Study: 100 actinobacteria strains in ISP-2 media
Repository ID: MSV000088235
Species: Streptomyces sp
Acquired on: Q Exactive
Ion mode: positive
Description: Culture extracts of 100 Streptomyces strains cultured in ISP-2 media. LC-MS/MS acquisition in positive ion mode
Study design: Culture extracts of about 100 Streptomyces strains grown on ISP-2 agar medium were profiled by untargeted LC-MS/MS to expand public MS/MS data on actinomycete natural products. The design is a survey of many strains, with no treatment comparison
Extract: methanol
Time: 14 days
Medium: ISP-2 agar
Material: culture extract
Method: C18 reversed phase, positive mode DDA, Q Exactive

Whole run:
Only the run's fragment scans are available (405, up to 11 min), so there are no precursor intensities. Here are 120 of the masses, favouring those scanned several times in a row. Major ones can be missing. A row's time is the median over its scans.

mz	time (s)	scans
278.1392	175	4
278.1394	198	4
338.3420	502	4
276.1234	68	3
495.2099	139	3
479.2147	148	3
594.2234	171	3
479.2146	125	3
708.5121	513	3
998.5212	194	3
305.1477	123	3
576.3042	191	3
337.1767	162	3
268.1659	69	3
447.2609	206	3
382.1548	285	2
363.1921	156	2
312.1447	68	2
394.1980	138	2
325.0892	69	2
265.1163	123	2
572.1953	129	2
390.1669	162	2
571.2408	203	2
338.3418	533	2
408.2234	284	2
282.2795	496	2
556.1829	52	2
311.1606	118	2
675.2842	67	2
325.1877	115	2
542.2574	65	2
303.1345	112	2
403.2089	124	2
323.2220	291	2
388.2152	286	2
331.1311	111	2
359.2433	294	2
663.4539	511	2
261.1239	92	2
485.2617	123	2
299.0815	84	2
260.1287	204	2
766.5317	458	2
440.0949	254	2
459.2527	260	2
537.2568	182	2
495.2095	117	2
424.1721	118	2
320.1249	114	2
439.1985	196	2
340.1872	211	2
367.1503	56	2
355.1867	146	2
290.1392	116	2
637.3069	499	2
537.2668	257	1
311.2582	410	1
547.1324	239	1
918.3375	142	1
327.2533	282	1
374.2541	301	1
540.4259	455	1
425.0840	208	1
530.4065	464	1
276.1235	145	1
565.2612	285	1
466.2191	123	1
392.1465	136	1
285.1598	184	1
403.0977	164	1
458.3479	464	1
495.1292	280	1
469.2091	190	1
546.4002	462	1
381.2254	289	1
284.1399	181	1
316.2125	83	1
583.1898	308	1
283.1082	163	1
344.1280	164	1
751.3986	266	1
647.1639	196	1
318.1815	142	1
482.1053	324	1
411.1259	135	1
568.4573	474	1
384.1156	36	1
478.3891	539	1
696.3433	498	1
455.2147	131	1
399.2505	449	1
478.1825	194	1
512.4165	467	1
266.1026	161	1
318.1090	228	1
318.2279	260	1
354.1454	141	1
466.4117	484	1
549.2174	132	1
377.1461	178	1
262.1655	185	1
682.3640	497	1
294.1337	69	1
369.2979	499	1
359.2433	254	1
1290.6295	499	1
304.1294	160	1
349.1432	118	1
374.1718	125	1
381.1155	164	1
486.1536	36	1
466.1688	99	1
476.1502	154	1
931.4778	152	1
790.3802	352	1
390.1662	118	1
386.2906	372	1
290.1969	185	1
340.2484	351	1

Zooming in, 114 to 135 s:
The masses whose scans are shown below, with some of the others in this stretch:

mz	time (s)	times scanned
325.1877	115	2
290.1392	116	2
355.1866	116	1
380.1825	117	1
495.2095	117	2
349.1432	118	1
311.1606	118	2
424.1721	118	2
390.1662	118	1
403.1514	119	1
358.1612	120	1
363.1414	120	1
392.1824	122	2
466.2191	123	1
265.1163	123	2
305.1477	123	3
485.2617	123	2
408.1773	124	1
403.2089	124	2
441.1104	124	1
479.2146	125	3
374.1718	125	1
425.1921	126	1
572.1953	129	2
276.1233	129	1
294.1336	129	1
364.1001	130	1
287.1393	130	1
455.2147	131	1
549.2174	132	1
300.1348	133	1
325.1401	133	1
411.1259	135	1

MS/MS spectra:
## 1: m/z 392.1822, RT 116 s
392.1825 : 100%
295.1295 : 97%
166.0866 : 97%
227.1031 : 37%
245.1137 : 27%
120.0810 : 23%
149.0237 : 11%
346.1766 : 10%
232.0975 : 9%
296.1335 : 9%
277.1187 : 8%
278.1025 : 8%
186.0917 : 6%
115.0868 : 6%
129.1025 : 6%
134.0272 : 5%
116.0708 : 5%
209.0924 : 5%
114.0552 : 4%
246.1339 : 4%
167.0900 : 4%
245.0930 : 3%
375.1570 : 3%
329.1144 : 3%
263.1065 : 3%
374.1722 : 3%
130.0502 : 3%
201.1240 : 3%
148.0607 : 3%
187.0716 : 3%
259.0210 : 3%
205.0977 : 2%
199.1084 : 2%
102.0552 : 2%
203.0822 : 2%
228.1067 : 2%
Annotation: C19H26N3O6+; most likely C19H25N3O6 as [M+H]+. No structure assigned. (p = 0.99). Likely class: Carboxylic acids and derivatives.
Peak formulas, by exact mass:
  392.1825: C19H26N3O6+ precursor
  346.1766: C18H24N3O4+ (CH2O2 lost)
  295.1295: C14H19N2O5+ (C5H7NO lost)
  278.1025: C14H16NO5+ (C5H10N2O lost)
  277.1187: C14H17N2O4+ (C5H9NO2 lost)
  246.1339: C11H20NO5+ (C8H6N2O lost)
  245.1137: C10H17N2O5+ (C9H9NO lost)
  232.0975: C13H14NO3+ (C6H12N2O3 lost)
  227.1031: C10H15N2O4+ (C9H11NO2 lost)
  209.0924: C10H13N2O3+ (C9H13NO3 lost)
  186.0917: C12H12NO+
  166.0866: C9H12NO2+
  149.0237: C8H5O3+
  129.1025: C6H13N2O+
  120.0810: C8H10N+
  116.0708: C5H10NO2+
  115.0868: C5H11N2O+
  114.0552: C5H8NO2+
Possible structures for C19H25N3O6 [M+H]+ (probability):
  O=C(CCC(NC(=O)C1CCCN1)C(=O)O)NC(Cc1ccccc1)C(=O)O (in silico), p=0.24
  none of these, p=0.76

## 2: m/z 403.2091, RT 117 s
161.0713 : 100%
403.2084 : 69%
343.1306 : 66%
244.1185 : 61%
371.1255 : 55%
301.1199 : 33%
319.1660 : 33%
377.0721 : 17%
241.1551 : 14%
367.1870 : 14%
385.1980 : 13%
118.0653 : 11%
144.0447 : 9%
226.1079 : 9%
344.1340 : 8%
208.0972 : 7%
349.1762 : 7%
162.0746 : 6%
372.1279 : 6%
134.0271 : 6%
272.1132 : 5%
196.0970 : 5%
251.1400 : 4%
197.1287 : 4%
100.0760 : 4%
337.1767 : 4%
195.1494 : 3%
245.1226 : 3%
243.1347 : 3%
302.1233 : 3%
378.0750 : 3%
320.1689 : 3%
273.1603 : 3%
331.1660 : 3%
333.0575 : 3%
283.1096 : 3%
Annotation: C18H31N2O8+; most likely C18H30N2O8 as [M+H]+. No structure assigned. This scan alone may not settle the call. (p = 0.78).
Peak formulas, by exact mass:
  403.2084: C18H31N2O8+ precursor
  385.1980: C18H29N2O7+ (H2O lost)
  367.1870: C18H27N2O6+ (2 H2O lost)
  349.1762: C18H25N2O5+ (3 H2O lost)
  337.1767: C17H25N2O5+
  319.1660: C17H23N2O4+
  301.1199: C16H17N2O4+
  272.1132: C12H18NO6+ (C6H13NO2 lost)
  251.1400: C13H19N2O3+ (C5H12O5 lost)
  244.1185: C11H18NO5+ (C7H13NO3 lost)
  241.1551: C12H21N2O3+ (C6H10O5 lost)
  226.1079: C11H16NO4+ (C7H15NO4 lost)
  208.0972: C11H14NO3+ (C7H17NO5 lost)
  197.1287: C10H17N2O2+
  196.0970: C10H14NO3+
  161.0713: C9H9N2O+
  144.0447: C9H6NO+
  118.0653: C8H8N+
  100.0760: C5H10NO+

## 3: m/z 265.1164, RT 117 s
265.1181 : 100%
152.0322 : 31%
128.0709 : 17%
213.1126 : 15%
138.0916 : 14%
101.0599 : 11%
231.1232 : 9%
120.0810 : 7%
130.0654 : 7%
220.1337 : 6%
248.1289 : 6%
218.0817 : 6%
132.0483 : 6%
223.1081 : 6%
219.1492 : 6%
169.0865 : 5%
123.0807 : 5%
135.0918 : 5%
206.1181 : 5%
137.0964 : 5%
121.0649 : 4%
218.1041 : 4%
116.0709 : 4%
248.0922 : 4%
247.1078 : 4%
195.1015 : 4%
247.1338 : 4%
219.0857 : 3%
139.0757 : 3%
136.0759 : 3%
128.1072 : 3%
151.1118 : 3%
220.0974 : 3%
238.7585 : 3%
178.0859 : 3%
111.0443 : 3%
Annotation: Low-mass fragments fit 169.0865 C9H13O3+, 151.1118 C10H15O+, 138.0916 C8H12NO+, 137.0964 C9H13O+, 136.0759 C8H10NO+, 135.0918 C8H11N2+, 128.1072 C7H14NO+, 128.0709 C6H10NO2+, 123.0807 C8H11O+, 121.0649 C8H9O+, 120.0810 C8H10N+, 116.0709 C5H10NO2+, 111.0443 C6H7O2+, 101.0599 C5H9O2+.

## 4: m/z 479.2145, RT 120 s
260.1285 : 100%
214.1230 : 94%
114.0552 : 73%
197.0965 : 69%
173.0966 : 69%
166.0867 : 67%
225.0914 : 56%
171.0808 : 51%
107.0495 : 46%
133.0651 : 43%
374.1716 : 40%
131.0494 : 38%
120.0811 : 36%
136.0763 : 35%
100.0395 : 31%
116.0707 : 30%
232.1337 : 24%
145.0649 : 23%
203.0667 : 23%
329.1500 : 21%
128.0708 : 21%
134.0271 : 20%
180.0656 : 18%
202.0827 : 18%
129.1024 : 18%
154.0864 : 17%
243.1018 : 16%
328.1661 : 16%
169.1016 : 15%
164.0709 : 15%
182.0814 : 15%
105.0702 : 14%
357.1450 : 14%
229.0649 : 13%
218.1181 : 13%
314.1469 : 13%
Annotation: Low-mass fragments fit 169.1016 C13H13+, 154.0864 C8H12NO2+, 136.0763 C8H10NO+, 129.1024 C6H13N2O+, 128.0708 C6H10NO2+, 120.0811 C8H10N+, 116.0707 C5H10NO2+, 114.0552 C5H8NO2+, 107.0495 C7H7O+, 105.0702 C8H9+, 100.0395 C4H6NO2+.

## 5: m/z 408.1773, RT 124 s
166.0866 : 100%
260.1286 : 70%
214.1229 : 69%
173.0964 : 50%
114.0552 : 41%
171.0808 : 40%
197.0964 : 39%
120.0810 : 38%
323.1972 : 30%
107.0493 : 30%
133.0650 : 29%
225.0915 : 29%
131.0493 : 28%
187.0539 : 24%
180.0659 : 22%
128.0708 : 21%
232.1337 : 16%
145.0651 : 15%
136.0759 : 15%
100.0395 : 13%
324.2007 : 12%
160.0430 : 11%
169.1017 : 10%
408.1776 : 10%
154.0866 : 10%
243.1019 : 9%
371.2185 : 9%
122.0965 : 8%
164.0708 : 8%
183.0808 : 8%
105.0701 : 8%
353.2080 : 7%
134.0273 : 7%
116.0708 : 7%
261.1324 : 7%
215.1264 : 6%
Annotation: Candidate ion formulas, none certain: C19H26N3O7+ 0.26. Low-mass fragments fit 169.1017 C13H13+, 154.0866 C8H12NO2+, 136.0759 C8H10NO+, 128.0708 C6H10NO2+, 122.0965 C8H12N+, 120.0810 C8H10N+, 116.0708 C5H10NO2+, 114.0552 C5H8NO2+, 107.0493 C7H7O+, 105.0701 C8H9+, 100.0395 C4H6NO2+.

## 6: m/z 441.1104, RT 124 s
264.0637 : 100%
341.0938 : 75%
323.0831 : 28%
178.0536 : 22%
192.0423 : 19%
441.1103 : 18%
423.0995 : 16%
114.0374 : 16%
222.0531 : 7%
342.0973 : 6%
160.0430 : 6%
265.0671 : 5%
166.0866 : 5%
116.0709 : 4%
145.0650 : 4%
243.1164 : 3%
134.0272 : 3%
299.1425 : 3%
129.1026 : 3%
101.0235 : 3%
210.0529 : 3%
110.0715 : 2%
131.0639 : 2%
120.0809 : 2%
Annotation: Candidate ion formulas, none certain: C22H21N2O6S+ 0.17. Precursor loses H2O to 423.0995.

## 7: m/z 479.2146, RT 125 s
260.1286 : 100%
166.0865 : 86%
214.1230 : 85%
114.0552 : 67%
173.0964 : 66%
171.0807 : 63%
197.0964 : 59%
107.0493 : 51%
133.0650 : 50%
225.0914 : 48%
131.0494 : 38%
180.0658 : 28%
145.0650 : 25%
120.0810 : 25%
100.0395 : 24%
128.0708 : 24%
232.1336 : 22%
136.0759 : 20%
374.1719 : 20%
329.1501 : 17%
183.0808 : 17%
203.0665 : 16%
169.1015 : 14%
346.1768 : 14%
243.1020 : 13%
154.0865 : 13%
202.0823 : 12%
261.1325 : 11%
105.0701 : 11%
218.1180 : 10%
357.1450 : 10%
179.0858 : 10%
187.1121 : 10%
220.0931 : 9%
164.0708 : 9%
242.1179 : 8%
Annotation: Low-mass fragments fit 169.1015 C13H13+, 154.0865 C8H12NO2+, 136.0759 C8H10NO+, 128.0708 C6H10NO2+, 120.0810 C8H10N+, 114.0552 C5H8NO2+, 107.0493 C7H7O+, 105.0701 C8H9+, 100.0395 C4H6NO2+.

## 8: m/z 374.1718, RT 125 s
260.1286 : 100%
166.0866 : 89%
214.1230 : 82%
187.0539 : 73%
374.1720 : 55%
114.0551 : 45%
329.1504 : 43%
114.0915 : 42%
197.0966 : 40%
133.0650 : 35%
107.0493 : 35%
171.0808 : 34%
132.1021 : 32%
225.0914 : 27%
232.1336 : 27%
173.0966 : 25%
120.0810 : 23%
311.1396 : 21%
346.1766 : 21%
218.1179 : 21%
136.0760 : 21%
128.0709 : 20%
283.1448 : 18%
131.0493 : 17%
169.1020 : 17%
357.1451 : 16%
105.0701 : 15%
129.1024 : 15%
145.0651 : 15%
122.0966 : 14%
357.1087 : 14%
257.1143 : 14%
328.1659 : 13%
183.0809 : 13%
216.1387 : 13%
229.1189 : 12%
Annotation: Best ion formula, uncertain: C19H24N3O5+. (p = 0.56).
Peak formulas, by exact mass:
  374.1720: C19H24N3O5+ precursor
  357.1451: C19H21N2O5+ (NH3 lost)
  346.1766: C18H24N3O4+ (CO lost)
  329.1504: C18H21N2O4+ (CH3NO lost)
  328.1659: C18H22N3O3+ (CH2O2 lost)
  311.1396: C18H19N2O3+ (CH5NO2 lost)
  283.1448: C17H19N2O2+ (C2H5NO3 lost)
  260.1286: C15H18NO3+ (C4H6N2O2 lost)
  257.1143: C11H17N2O5+ (C8H7N lost)
  232.1336: C14H18NO2+ (C5H6N2O3 lost)
  229.1189: C10H17N2O4+ (C9H7NO lost)
  225.0914: C15H13O2+ (C4H11N3O3 lost)
  218.1179: C13H16NO2+ (C6H8N2O3 lost)
  216.1387: C14H18NO+ (C5H6N2O4 lost)
  214.1230: C14H16NO+ (C5H8N2O4 lost)
  197.0966: C14H13O+ (C5H11N3O4 lost)
  183.0809: C13H11O+ (C6H13N3O4 lost)
  173.0966: C12H13O+
  171.0808: C12H11O+
  169.1020: C13H13+
  166.0866: C9H12NO2+
  145.0651: C10H9O+
  136.0760: C8H10NO+
  133.0650: C9H9O+
  132.1021: C6H14NO2+
  131.0493: C9H7O+
  129.1024: C6H13N2O+
  128.0709: C6H10NO2+
  122.0966: C8H12N+
  120.0810: C8H10N+
  114.0915: C6H12NO+
  114.0551: C5H8NO2+
  107.0493: C7H7O+
  105.0701: C8H9+

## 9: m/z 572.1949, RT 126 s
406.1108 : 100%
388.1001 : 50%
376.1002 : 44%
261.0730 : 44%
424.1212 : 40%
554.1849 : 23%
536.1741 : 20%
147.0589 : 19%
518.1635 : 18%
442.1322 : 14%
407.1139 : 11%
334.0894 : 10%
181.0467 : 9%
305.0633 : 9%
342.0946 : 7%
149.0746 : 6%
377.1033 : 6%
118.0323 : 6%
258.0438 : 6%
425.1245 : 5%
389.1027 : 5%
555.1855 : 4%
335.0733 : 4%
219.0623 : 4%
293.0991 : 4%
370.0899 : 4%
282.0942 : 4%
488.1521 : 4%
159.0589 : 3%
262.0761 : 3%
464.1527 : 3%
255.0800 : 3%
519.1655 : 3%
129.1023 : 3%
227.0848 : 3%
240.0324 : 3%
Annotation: Precursor loses H2O to 554.1849, 2 H2O to 536.1741, 3 H2O to 518.1635.

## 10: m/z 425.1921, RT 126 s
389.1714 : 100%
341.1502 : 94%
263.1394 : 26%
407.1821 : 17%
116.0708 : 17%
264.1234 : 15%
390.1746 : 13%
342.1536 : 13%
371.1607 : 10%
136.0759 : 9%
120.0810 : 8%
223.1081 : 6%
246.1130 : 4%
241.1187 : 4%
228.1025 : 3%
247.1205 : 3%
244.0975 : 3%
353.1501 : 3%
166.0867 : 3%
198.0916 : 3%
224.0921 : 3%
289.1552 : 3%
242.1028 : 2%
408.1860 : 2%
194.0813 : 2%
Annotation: Appears at about the same time as scan 2, and together they fit one molecule, C18H30N2O8, as [M+H]+ there and [M+Na]+ here. Going by this scan only: C20H29N2O8+; most likely C20H28N2O8 as [M+H]+. No structure assigned. (p = 0.98).
Peak formulas, by exact mass:
  407.1821: C20H27N2O7+ (H2O lost)
  389.1714: C20H25N2O6+ (2 H2O lost)
  371.1607: C20H23N2O5+ (3 H2O lost)
  341.1502: C19H21N2O4+
  264.1234: C14H18NO4+ (C6H11NO4 lost)
  263.1394: C14H19N2O3+ (C6H10O5 lost)
  223.1081: C11H15N2O3+
  136.0759: C8H10NO+
  120.0810: C8H10N+
  116.0708: C5H10NO2+
Possible structures for C20H28N2O8 [M+H]+ (probability):
  O=C(CNC(Cc1ccccc1)C(=O)N1CCCC1C(=O)O)C(O)C(O)C(O)CO (in silico), p=0.16
  O=C(O)C1CCCN1C(=O)C(Cc1ccccc1)NCC1(O)OC(CO)C(O)C1O (in silico), p=0.03
  none of these, p=0.81

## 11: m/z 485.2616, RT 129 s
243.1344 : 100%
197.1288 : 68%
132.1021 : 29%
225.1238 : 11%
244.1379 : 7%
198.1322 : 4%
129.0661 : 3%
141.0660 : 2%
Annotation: Best ion formula, uncertain: C22H37N4O8+. (p = 0.90).
Peak formulas, by exact mass:
  243.1344: C11H19N2O4+
  225.1238: C11H17N2O3+
  197.1288: C10H17N2O2+
  132.1021: C6H14NO2+

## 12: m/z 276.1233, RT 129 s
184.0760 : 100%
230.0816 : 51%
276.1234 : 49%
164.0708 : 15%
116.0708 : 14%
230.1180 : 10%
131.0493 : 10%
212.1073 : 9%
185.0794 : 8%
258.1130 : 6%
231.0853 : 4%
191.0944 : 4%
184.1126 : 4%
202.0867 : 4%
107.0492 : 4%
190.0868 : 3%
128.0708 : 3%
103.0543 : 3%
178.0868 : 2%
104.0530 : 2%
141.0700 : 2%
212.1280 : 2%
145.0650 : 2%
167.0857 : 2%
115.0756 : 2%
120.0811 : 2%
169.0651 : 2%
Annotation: Precursor ion composition C15H18NO4+; no structure assigned.
Peak formulas, by exact mass:
  276.1234: C15H18NO4+ precursor
  258.1130: C15H16NO3+ (H2O lost)
  230.1180: C14H16NO2+ (CH2O2 lost)
  230.0816: C13H12NO3+ (C2H6O lost)
  212.1073: C14H14NO+ (CH2O2 + H2O lost)
  184.0760: C12H10NO+ (C3H8O3 lost)
  164.0708: C9H10NO2+ (C6H8O2 lost)
  131.0493: C9H7O+ (C6H11NO3 lost)
  116.0708: C5H10NO2+ (C10H8O2 lost)

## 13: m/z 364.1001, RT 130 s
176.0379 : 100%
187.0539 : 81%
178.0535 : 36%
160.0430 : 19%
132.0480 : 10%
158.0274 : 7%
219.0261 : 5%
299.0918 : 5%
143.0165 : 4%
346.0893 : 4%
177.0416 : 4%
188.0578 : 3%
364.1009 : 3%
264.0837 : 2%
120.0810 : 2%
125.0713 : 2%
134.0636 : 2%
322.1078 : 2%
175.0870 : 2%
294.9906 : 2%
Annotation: Candidate ion formulas, none certain: C21H18NO3S+ 0.51; C13H22N3O5S2+ 0.13. Top candidate: [M+H]+ of C21H17NO3S. If C21H18NO3S+: fragments: 176.0379 C6H10NO3S+, 160.0430 C6H10NO2S+, 158.0274 C6H8NO2S+, 143.0165 C6H7O2S+, 132.0480 C5H10NOS+.

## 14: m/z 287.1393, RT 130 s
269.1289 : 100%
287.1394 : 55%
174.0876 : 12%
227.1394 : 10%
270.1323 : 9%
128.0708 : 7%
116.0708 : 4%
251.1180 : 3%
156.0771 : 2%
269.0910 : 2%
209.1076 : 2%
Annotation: Best ion formula, uncertain: C16H19N2O3+. (p = 0.69).
Peak formulas, by exact mass:
  287.1394: C16H19N2O3+ precursor
  269.1289: C16H17N2O2+ (H2O lost)
  128.0708: C6H10NO2+ (C10H9NO lost)
  116.0708: C5H10NO2+ (C11H9NO lost)
Possible structures for C16H18N2O3 [M+H]+ (probability):
  OCC(O)C(O)CCc1nccc2c1[nH]c1ccccc12 (in silico), p=0.12
  Epiisopiloturine, Cn1cnc(CC2COC(=O)C2C(O)c2ccccc2)c1, p=0.05
  Pilosine, Cn1cncc1CC1COC(=O)C1C(O)c1ccccc1, p=0.04
  none of these, p=0.79

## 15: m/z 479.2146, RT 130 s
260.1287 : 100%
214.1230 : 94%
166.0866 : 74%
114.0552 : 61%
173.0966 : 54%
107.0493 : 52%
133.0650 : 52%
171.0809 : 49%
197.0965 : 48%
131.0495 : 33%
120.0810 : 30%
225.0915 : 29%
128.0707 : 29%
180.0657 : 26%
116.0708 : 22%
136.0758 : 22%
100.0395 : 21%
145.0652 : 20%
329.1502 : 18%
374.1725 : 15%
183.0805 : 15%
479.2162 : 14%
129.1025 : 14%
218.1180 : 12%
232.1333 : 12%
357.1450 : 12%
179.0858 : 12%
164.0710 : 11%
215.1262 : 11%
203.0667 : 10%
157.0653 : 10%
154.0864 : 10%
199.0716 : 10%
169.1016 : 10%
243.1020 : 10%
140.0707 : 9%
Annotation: Low-mass fragments fit 169.1016 C13H13+, 154.0864 C8H12NO2+, 140.0707 C7H10NO2+, 136.0758 C8H10NO+, 129.1025 C6H13N2O+, 128.0707 C6H10NO2+, 120.0810 C8H10N+, 116.0708 C5H10NO2+, 114.0552 C5H8NO2+, 107.0493 C7H7O+, 100.0395 C4H6NO2+.

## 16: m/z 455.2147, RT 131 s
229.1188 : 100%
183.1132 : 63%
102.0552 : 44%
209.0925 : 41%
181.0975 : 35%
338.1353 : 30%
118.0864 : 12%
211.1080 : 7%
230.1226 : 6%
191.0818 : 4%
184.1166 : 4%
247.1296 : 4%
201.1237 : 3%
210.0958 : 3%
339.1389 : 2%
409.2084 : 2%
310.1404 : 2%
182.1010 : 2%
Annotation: Composition C20H31N4O8+; not identified further. (p = 0.93).
Peak formulas, by exact mass:
  338.1353: C15H20N3O6+ (C5H11NO2 lost)
  229.1188: C10H17N2O4+
  211.1080: C10H15N2O3+
  209.0925: C10H13N2O3+
  191.0818: C10H11N2O2+
  183.1132: C9H15N2O2+
  181.0975: C9H13N2O2+
  118.0864: C5H12NO2+
  102.0552: C4H8NO2+

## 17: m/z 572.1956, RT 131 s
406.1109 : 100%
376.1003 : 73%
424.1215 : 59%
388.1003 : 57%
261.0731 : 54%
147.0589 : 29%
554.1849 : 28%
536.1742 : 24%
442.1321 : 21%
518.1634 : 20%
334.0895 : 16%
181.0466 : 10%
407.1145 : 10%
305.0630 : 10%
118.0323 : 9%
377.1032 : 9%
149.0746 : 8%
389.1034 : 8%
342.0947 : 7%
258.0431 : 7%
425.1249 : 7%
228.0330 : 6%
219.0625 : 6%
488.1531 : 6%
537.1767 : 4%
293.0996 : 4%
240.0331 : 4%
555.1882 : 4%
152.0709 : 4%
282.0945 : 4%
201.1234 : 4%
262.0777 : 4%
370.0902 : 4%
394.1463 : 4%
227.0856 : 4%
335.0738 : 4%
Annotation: Precursor loses H2O to 554.1849, 2 H2O to 536.1742, 3 H2O to 518.1634.

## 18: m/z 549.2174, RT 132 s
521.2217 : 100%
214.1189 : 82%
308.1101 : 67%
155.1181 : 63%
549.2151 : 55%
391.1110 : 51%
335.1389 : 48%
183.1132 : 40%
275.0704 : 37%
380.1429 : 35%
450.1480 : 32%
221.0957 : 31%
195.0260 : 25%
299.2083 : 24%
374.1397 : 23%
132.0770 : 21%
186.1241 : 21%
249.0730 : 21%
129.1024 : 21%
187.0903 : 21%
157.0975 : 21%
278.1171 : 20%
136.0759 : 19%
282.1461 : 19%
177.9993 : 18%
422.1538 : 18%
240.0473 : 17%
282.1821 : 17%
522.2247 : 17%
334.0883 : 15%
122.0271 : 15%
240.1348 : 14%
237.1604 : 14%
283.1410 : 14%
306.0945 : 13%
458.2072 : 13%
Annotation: Precursor loses CO to 521.2217. Low-mass fragments fit 155.1181 C8H15N2O+, 136.0759 C8H10NO+, 129.1024 C6H13N2O+.

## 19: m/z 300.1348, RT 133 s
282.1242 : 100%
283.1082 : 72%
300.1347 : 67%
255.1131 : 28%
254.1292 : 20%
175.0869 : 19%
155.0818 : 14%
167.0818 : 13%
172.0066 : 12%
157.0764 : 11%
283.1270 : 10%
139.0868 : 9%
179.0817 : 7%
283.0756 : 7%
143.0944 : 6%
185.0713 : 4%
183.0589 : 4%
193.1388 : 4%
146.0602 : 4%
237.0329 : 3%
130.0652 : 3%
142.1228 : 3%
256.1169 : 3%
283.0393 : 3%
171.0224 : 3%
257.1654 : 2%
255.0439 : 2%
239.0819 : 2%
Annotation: C16H18N3O3+; most likely C16H17N3O3 as [M+H]+. No structure assigned. (p = 0.95).
Peak formulas, by exact mass:
  300.1347: C16H18N3O3+ precursor
  283.1082: C16H15N2O3+ (NH3 lost)
  282.1242: C16H16N3O2+ (H2O lost)
  255.1131: C15H15N2O2+ (CH3NO lost)
  254.1292: C15H16N3O+ (CH2O2 lost)
  185.0713: C11H9N2O+ (C5H9NO2 lost)
  179.0817: C9H11N2O2+ (C7H7NO lost)
  175.0869: C10H11N2O+ (C6H7NO2 lost)
  167.0818: C8H11N2O2+ (C8H7NO lost)
  157.0764: C10H9N2+ (C6H9NO3 lost)
  155.0818: C7H11N2O2+ (C9H7NO lost)
  139.0868: C7H11N2O+ (C9H7NO2 lost)
Possible structures for C16H17N3O3 [M+H]+ (probability):
  O=C1C2CC3(O)c4ccccc4NC3N2C(=O)C2CCCN12, p=0.29
  none of these, p=0.71

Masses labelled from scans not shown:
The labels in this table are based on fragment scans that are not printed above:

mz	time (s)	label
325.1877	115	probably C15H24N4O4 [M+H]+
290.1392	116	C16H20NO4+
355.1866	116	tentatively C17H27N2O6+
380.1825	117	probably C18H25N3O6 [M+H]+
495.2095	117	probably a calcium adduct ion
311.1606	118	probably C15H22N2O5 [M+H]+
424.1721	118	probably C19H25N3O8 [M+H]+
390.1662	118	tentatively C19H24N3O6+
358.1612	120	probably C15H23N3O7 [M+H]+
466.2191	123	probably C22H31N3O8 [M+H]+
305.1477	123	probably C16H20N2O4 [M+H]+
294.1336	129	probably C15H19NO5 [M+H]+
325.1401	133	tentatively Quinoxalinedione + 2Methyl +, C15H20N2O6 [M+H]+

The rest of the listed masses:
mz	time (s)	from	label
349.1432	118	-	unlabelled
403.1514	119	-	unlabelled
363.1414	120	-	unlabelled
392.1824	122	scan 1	probably C19H25N3O6 [M+H]+
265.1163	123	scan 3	unlabelled
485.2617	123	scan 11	tentatively C22H37N4O8+
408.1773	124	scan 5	unlabelled
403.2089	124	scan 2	probably C18H30N2O8 [M+H]+
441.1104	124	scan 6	unlabelled
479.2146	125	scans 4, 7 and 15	unlabelled
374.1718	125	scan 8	tentatively C19H24N3O5+
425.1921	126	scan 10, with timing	probably C20H28N2O8 [M+H]+, though it may just be [M+Na]+ of the molecule that gives 403.2089 (C18H30N2O8)
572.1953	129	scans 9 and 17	unlabelled
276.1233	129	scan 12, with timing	probably [M+H-H2O]+ of the molecule that gives 294.1336 (C15H19NO5)
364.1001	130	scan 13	unlabelled
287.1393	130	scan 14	tentatively C16H19N2O3+
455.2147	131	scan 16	C20H31N4O8+
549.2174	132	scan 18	unlabelled
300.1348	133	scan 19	probably C16H17N3O3 [M+H]+
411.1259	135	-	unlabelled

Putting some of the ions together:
- At 129 s, 2 masses probably come from one molecule, C15H19NO5: 294.1336 [M+H]+ and 276.1233 [M+H-H2O]+.